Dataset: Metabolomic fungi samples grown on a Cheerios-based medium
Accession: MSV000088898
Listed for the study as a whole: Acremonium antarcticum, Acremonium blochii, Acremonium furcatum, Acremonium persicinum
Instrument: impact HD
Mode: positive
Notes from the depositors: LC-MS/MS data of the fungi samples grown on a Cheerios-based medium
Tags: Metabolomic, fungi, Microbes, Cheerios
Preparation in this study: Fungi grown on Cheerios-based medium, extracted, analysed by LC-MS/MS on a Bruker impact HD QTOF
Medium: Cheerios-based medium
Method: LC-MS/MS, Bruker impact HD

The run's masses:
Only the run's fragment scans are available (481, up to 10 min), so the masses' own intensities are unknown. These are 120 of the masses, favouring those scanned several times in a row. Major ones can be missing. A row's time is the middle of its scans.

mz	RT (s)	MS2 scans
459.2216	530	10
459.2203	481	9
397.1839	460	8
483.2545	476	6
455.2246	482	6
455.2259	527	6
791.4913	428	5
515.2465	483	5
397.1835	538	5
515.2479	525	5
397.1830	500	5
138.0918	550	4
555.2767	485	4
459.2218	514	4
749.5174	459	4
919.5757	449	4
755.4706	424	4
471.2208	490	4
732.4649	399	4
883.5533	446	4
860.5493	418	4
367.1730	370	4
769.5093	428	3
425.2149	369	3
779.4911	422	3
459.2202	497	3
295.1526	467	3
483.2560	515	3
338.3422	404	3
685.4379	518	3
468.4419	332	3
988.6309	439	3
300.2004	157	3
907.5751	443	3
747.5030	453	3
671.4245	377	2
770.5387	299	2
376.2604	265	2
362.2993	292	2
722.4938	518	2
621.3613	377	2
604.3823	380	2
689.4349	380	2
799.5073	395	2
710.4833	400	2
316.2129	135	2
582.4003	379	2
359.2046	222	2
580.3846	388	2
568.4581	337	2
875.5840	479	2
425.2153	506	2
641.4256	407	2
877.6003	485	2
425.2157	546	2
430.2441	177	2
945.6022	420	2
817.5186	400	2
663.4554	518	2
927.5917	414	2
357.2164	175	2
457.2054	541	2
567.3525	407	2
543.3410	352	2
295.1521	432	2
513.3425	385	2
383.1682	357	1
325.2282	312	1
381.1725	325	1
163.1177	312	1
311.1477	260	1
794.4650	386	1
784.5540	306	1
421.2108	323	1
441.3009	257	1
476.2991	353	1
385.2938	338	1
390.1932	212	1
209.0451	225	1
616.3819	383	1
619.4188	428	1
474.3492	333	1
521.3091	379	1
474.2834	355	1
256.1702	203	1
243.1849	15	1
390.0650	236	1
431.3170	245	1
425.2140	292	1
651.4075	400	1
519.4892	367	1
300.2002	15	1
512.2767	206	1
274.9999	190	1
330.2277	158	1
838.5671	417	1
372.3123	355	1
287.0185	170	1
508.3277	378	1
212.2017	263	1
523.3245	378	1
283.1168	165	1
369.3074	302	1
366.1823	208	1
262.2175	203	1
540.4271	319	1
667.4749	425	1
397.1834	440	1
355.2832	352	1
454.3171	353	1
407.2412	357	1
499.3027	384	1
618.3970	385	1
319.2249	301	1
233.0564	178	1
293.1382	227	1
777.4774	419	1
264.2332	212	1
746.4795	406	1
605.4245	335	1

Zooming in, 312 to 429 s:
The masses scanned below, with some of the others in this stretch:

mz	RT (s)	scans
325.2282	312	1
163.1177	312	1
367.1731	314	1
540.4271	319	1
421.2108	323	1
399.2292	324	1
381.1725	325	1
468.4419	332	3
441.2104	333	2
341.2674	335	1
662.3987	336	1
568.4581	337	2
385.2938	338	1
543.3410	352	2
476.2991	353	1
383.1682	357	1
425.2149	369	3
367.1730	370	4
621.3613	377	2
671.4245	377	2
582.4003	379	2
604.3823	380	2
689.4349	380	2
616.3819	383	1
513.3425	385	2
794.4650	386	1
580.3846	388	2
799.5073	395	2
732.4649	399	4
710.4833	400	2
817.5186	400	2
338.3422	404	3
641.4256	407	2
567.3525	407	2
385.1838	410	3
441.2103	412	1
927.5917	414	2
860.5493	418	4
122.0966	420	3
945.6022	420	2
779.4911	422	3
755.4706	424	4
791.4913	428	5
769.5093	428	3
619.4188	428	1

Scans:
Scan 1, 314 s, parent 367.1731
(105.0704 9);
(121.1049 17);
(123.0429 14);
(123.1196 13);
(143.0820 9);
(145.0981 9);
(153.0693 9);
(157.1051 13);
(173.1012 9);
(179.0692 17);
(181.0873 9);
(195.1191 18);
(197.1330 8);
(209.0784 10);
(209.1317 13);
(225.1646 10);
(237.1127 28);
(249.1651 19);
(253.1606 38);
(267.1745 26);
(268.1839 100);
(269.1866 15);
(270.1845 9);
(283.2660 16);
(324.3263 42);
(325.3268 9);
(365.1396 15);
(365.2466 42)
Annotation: Best ion formula, uncertain: C17H28NaO7+. This spectrum alone may not be enough to confirm it. Much of the strong signal is not assigned to this ion.

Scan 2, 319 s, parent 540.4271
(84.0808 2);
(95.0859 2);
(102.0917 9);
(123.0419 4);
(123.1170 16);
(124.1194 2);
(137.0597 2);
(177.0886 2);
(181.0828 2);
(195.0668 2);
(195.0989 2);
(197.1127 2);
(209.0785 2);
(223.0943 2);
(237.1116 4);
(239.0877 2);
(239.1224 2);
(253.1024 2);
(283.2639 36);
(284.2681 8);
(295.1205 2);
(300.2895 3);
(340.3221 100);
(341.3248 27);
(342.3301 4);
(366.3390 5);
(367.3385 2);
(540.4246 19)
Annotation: C31H58NO6+; most likely C31H57NO6 as [M+H]+. No structure assigned.
Peak formulas, by exact mass:
540.4246 C31H58NO6+ precursor
340.3221 C21H42NO2+
283.2639 C18H35O2+
123.1170 C9H15+
102.0917 C5H12NO+
Chance of each structure for C31H57NO6 [M+H]+:
CCCCCCCCCCCCCCCC(=O)OCCN1C(C)(C)CC(OC(=O)CCC(=O)O)CC1(C)C (in silico), p=23%
other, p=77%

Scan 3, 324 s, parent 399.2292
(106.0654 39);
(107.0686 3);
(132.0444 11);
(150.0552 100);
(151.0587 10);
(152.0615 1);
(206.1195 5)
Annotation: Tentatively CCCCOC(=O)Nc1ccc(Cc2ccc(NC(=O)OCCCC)cc2)cc1 or a related isomer (C23H30N2O4, [M+H]+).
Peak formulas, by exact mass:
150.0552 C8H8NO2+
132.0444 C8H6NO+
106.0654 C7H8N+
Chance of each structure for C23H30N2O4 [M+H]+:
CCCCOC(=O)Nc1ccc(Cc2ccc(NC(=O)OCCCC)cc2)cc1, p=20%
CC(C)COC(=O)Nc1ccc(Cc2ccc(NC(=O)OCC(C)C)cc2)cc1, p=19%
other, p=61%

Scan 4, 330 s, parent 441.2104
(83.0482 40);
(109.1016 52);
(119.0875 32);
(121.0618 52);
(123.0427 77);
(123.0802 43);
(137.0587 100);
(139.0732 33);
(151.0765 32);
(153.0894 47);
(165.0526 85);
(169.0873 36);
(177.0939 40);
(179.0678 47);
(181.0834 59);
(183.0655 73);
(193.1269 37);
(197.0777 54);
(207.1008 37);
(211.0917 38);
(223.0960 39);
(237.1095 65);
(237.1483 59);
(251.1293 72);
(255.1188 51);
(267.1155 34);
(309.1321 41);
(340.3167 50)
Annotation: C20H34NaO9+; most likely C20H34O9 as [M+Na]+. No structure assigned. This scan alone may not settle the call.
Peak formulas, by exact mass:
309.1321 C14H22NaO6+
255.1188 C11H20NaO5+
237.1483 C14H21O3+
223.0960 C12H15O4+
207.1008 C12H15O3+
197.0777 C8H14NaO4+
183.0655 C9H11O4+
181.0834 C8H14NaO3+
179.0678 C8H12NaO3+
165.0526 C7H10NaO3+
139.0732 C6H12NaO2+
121.0618 C6H10NaO+
109.1016 C8H13+
83.0482 C5H7O+

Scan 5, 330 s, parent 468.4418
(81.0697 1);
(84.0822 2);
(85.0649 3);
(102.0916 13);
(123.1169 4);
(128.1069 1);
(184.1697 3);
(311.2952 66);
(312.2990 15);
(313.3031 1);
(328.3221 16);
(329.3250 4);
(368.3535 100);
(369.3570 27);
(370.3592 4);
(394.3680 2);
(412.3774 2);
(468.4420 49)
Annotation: Tentatively CCCCCCCCCCCCCCCCCC(=O)OCCN1C(C)(C)CC(O)CC1(C)C or a related isomer (C29H57NO3, [M+H]+).
Peak formulas, by exact mass:
468.4420 C29H58NO3+ precursor
368.3535 C23H46NO2+
328.3221 C20H42NO2+
311.2952 C20H39O2+
123.1169 C9H15+
102.0916 C5H12NO+

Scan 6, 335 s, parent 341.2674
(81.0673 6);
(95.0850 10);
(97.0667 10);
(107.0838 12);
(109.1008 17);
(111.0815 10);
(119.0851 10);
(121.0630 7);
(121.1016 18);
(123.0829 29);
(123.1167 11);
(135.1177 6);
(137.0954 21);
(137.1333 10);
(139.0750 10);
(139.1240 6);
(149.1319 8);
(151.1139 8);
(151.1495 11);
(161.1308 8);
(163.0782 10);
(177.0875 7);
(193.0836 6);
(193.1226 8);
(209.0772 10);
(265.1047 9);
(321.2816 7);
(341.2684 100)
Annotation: Best ion formula, uncertain: C20H37O4+. This scan alone may not settle the call.

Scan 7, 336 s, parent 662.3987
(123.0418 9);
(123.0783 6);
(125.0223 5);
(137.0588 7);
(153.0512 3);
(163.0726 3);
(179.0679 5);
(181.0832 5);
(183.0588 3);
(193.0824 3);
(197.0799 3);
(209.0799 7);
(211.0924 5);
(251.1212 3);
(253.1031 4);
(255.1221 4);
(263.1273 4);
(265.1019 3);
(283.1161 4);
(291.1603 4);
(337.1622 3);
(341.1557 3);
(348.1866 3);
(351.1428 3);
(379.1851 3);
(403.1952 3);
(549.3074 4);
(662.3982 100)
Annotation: Likely Enniatin B, CC(C)C1OC(=O)C(C(C)C)N(C)C(=O)C(C(C)C)OC(=O)C(C(C)C)N(C)C(=O)C(C(C)C)OC(=O)C(C(C)C)N(C)C1=O (C33H57N3O9, [M+Na]+). Another ion of the same compound would help confirm this.
Peak formulas, by exact mass:
662.3982 C33H57N3NaO9+ precursor
549.3074 C30H45O9+
291.1603 C17H23O4+
263.1273 C15H19O4+
255.1221 C13H19O5+
251.1212 C9H19N2O6+
197.0799 C10H13O4+
181.0832 C8H14NaO3+
179.0679 C8H12NaO3+
163.0726 C8H12NaO2+
125.0223 C6H5O3+

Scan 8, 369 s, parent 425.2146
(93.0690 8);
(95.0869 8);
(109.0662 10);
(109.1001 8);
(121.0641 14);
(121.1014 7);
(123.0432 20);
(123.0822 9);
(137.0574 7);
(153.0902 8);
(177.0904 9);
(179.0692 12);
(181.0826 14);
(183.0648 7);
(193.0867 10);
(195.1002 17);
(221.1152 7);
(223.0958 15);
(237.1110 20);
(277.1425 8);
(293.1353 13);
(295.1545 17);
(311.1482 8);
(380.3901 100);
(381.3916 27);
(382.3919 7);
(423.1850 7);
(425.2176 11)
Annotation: C20H34NaO8+; most likely C20H34O8 as [M+Na]+. No structure assigned.
Peak formulas, by exact mass:
425.2176 C20H34NaO8+ precursor
295.1545 C16H23O5+
293.1353 C14H22NaO5+
277.1425 C14H22NaO4+
223.0958 C12H15O4+
193.0867 C11H13O3+
183.0648 C9H11O4+
181.0826 C8H14NaO3+
179.0692 C10H11O3+
177.0904 C11H13O2+
153.0902 C9H13O2+
121.1014 C9H13+
121.0641 C8H9O+
109.1001 C8H13+
93.0690 C7H9+

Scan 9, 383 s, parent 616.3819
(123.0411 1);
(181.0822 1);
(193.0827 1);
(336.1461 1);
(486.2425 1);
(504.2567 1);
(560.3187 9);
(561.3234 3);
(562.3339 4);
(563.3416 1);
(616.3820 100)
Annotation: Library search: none. Formula candidates: C33H55NNaO8+, score 0.08. Losses from the precursor: C4H8 to 560.3187.

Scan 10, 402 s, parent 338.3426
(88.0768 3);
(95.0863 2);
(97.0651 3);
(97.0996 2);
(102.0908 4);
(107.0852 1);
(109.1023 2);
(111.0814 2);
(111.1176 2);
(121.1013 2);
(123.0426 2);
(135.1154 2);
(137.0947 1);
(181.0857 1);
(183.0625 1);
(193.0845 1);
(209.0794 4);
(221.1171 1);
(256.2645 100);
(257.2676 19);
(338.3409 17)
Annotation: [M+H]+ of C22H43NO; probably N-cyclohexylhexadecanamide, CCCCCCCCCCCCCCCC(=O)NC1CCCCC1 or a near isomer.
Peak formulas, by exact mass:
338.3409 C22H44NO+ precursor
256.2645 C16H34NO+ (C6H10 lost)

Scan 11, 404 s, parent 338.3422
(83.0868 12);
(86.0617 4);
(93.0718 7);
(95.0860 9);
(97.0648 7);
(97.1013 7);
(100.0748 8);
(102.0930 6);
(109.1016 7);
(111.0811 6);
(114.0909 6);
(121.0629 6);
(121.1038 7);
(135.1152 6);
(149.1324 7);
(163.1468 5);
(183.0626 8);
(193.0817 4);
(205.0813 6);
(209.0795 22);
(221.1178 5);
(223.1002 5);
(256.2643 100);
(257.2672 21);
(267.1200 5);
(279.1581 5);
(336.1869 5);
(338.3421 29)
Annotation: C22H44NO+; most likely C22H43NO as [M+H]+. No structure assigned. Class: Fatty Acyls.
Peak formulas, by exact mass:
338.3421 C22H44NO+ precursor
256.2643 C16H34NO+ (C6H10 lost)
163.1468 C12H19+
149.1324 C11H17+
135.1152 C10H15+
114.0909 C6H12NO+
111.0811 C7H11O+
109.1016 C8H13+
100.0748 C5H10NO+
97.1013 C7H13+
97.0648 C6H9O+
95.0860 C7H11+
Chance of each structure for C22H43NO [M+H]+:
N-cyclohexylhexadecanamide, CCCCCCCCCCCCCCCC(=O)NC1CCCCC1, p=41%
other, p=59%

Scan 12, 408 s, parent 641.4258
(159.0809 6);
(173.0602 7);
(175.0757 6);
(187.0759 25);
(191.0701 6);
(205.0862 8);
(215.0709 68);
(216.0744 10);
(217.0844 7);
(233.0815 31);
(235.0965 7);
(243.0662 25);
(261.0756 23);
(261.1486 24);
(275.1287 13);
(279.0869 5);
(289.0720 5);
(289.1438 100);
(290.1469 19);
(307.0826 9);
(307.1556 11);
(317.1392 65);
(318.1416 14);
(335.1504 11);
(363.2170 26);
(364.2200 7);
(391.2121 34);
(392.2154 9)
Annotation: Best ion formula, uncertain: C35H61O10+. Another ion of the same compound would help confirm this.
Peak formulas, by exact mass:
363.2170 C21H31O5+
335.1504 C18H23O6+
317.1392 C18H21O5+
307.1556 C17H23O5+
307.0826 C15H15O7+
289.1438 C17H21O4+
289.0720 C15H13O6+
279.0869 C14H15O6+
275.1287 C16H19O4+
261.1486 C16H21O3+
261.0756 C14H13O5+
243.0662 C14H11O4+
235.0965 C13H15O4+
233.0815 C13H13O4+
217.0844 C13H13O3+
215.0709 C13H11O3+
205.0862 C12H13O3+
191.0701 C11H11O3+
187.0759 C12H11O2+
175.0757 C11H11O2+
173.0602 C11H9O2+
159.0809 C11H11O+

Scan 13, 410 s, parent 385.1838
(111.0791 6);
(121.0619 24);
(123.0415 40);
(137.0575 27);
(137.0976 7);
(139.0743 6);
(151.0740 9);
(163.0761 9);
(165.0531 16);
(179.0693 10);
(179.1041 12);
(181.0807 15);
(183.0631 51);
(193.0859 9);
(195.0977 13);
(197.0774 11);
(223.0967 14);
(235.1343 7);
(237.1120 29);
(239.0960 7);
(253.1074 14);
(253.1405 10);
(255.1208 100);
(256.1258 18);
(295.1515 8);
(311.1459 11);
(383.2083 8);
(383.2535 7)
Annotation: Best ion formula, uncertain: C17H30NaO8+.
Peak formulas, by exact mass:
253.1405 C12H22NaO4+
235.1343 C14H19O3+
197.0774 C8H14NaO4+
193.0859 C11H13O3+
183.0631 C7H12NaO4+
179.1041 C9H16NaO2+
179.0693 C10H11O3+
163.0761 C10H11O2+
151.0740 C9H11O2+
139.0743 C8H11O2+
121.0619 C6H10NaO+

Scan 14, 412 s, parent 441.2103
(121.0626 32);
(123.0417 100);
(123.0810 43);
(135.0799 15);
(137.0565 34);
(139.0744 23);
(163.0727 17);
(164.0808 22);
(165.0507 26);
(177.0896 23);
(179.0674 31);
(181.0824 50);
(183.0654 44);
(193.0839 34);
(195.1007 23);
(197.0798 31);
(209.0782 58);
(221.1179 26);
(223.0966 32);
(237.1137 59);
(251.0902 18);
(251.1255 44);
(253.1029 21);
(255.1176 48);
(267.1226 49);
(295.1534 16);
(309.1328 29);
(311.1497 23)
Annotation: C20H34NaO9+; most likely C20H34O9 as [M+Na]+. No structure assigned. This scan alone may not settle the call.
Peak formulas, by exact mass:
311.1497 C16H23O6+
295.1534 C16H23O5+
267.1226 C14H19O5+
255.1176 C11H20NaO5+
253.1029 C11H18NaO5+
251.0902 C11H16NaO5+
223.0966 C12H15O4+
221.1179 C13H17O3+
197.0798 C10H13O4+
183.0654 C9H11O4+
181.0824 C8H14NaO3+
179.0674 C8H12NaO3+
165.0507 C7H10NaO3+
163.0727 C8H12NaO2+
139.0744 C8H11O2+
135.0799 C9H11O+
121.0626 C6H10NaO+

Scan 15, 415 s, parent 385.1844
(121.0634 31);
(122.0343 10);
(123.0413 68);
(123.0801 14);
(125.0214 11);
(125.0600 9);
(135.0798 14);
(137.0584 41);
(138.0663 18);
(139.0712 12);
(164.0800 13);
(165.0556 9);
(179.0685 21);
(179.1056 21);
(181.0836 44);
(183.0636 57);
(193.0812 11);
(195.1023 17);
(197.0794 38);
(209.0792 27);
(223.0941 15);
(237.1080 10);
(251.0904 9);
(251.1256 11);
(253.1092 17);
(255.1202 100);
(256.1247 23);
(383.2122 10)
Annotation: Best ion formula, uncertain: C17H30NaO8+.
Peak formulas, by exact mass:
251.0904 C11H16NaO5+
223.0941 C10H16NaO4+
181.0836 C8H14NaO3+
179.1056 C11H15O2+
135.0798 C9H11O+
125.0600 C7H9O2+
125.0214 C4H6NaO3+

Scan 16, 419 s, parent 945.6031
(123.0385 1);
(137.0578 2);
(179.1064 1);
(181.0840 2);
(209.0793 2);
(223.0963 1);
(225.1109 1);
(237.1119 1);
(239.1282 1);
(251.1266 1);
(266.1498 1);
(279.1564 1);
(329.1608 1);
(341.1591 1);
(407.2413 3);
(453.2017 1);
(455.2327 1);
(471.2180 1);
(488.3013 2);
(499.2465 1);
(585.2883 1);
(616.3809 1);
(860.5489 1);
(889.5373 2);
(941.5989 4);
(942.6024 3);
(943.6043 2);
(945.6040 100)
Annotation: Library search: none. No formula scored well. Losses from the precursor: C4H8 to 889.5373.

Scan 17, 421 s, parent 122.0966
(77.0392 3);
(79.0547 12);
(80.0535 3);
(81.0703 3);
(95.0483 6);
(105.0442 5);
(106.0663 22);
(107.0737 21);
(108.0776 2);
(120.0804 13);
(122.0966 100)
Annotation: C8H12N+; most likely C8H11N as [M+H]+. No structure assigned.

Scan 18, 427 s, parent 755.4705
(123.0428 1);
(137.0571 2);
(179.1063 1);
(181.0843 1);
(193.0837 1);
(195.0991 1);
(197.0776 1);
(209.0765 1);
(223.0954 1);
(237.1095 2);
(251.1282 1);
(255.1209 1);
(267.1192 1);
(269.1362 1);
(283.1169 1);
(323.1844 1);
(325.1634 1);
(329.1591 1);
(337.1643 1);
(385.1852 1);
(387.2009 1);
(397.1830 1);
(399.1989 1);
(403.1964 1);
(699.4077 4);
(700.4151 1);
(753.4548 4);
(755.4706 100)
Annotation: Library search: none. Formula candidates: C42H68NaO10+, score 0.11. Losses from the precursor: C4H8 to 699.4077.

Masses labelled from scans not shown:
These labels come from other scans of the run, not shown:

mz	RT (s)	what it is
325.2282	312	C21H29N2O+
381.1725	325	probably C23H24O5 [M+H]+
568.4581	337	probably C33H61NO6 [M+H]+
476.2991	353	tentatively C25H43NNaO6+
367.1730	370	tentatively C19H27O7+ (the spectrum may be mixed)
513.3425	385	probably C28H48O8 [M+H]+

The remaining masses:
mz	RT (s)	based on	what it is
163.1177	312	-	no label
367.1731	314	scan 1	tentatively C17H28NaO7+ (the spectrum may be mixed)
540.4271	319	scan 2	probably C31H57NO6 [M+H]+
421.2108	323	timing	probably [M+Na]+ of the molecule that gives 399.2292 (tentatively CCCCOC(=O)Nc1ccc(Cc2ccc(NC(=O)OCCCC)cc2)cc1 or an isomer), usually a lab contaminant
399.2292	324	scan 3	tentatively CCCCOC(=O)Nc1ccc(Cc2ccc(NC(=O)OCCCC)cc2)cc1 or an isomer, C23H30N2O4 [M+H]+, usually a lab contaminant
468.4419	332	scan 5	tentatively CCCCCCCCCCCCCCCCCC(=O)OCCN1C(C)(C)CC(O)CC1(C)C or an isomer, C29H57NO3 [M+H]+, usually a lab contaminant
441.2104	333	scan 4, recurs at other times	probably C20H34O9 [M+Na]+ (perhaps background, or a peak's tail)
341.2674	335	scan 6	tentatively C20H37O4+
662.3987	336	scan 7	likely Enniatin B, C33H57N3O9 [M+Na]+
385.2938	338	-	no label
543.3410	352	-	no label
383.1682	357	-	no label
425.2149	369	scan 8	probably C20H34O8 [M+Na]+
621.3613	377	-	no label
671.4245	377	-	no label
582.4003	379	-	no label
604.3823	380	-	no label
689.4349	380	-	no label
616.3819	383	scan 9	no label
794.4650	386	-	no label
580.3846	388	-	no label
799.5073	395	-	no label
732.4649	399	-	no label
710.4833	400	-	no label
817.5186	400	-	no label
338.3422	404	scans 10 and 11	likely N-cyclohexylhexadecanamide or an isomer, C22H43NO [M+H]+, usually a lab contaminant
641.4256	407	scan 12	tentatively C35H61O10+
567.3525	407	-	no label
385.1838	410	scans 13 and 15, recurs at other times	tentatively C17H30NaO8+ (perhaps background, or a peak's tail)
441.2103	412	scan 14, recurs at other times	probably C20H34O9 [M+Na]+ (perhaps background, or a peak's tail)
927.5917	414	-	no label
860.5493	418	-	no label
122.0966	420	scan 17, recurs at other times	probably C8H11N [M+H]+ (perhaps background, or a peak's tail)
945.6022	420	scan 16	no label
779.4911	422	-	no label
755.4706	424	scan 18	no label
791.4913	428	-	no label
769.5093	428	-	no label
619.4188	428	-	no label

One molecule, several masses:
- At 324 s, 2 masses probably come from one molecule, tentatively CCCCOC(=O)Nc1ccc(Cc2ccc(NC(=O)OCCCC)cc2)cc1 or an isomer (C23H30N2O4), usually a lab contaminant: 399.2292 [M+H]+ and 421.2108 [M+Na]+.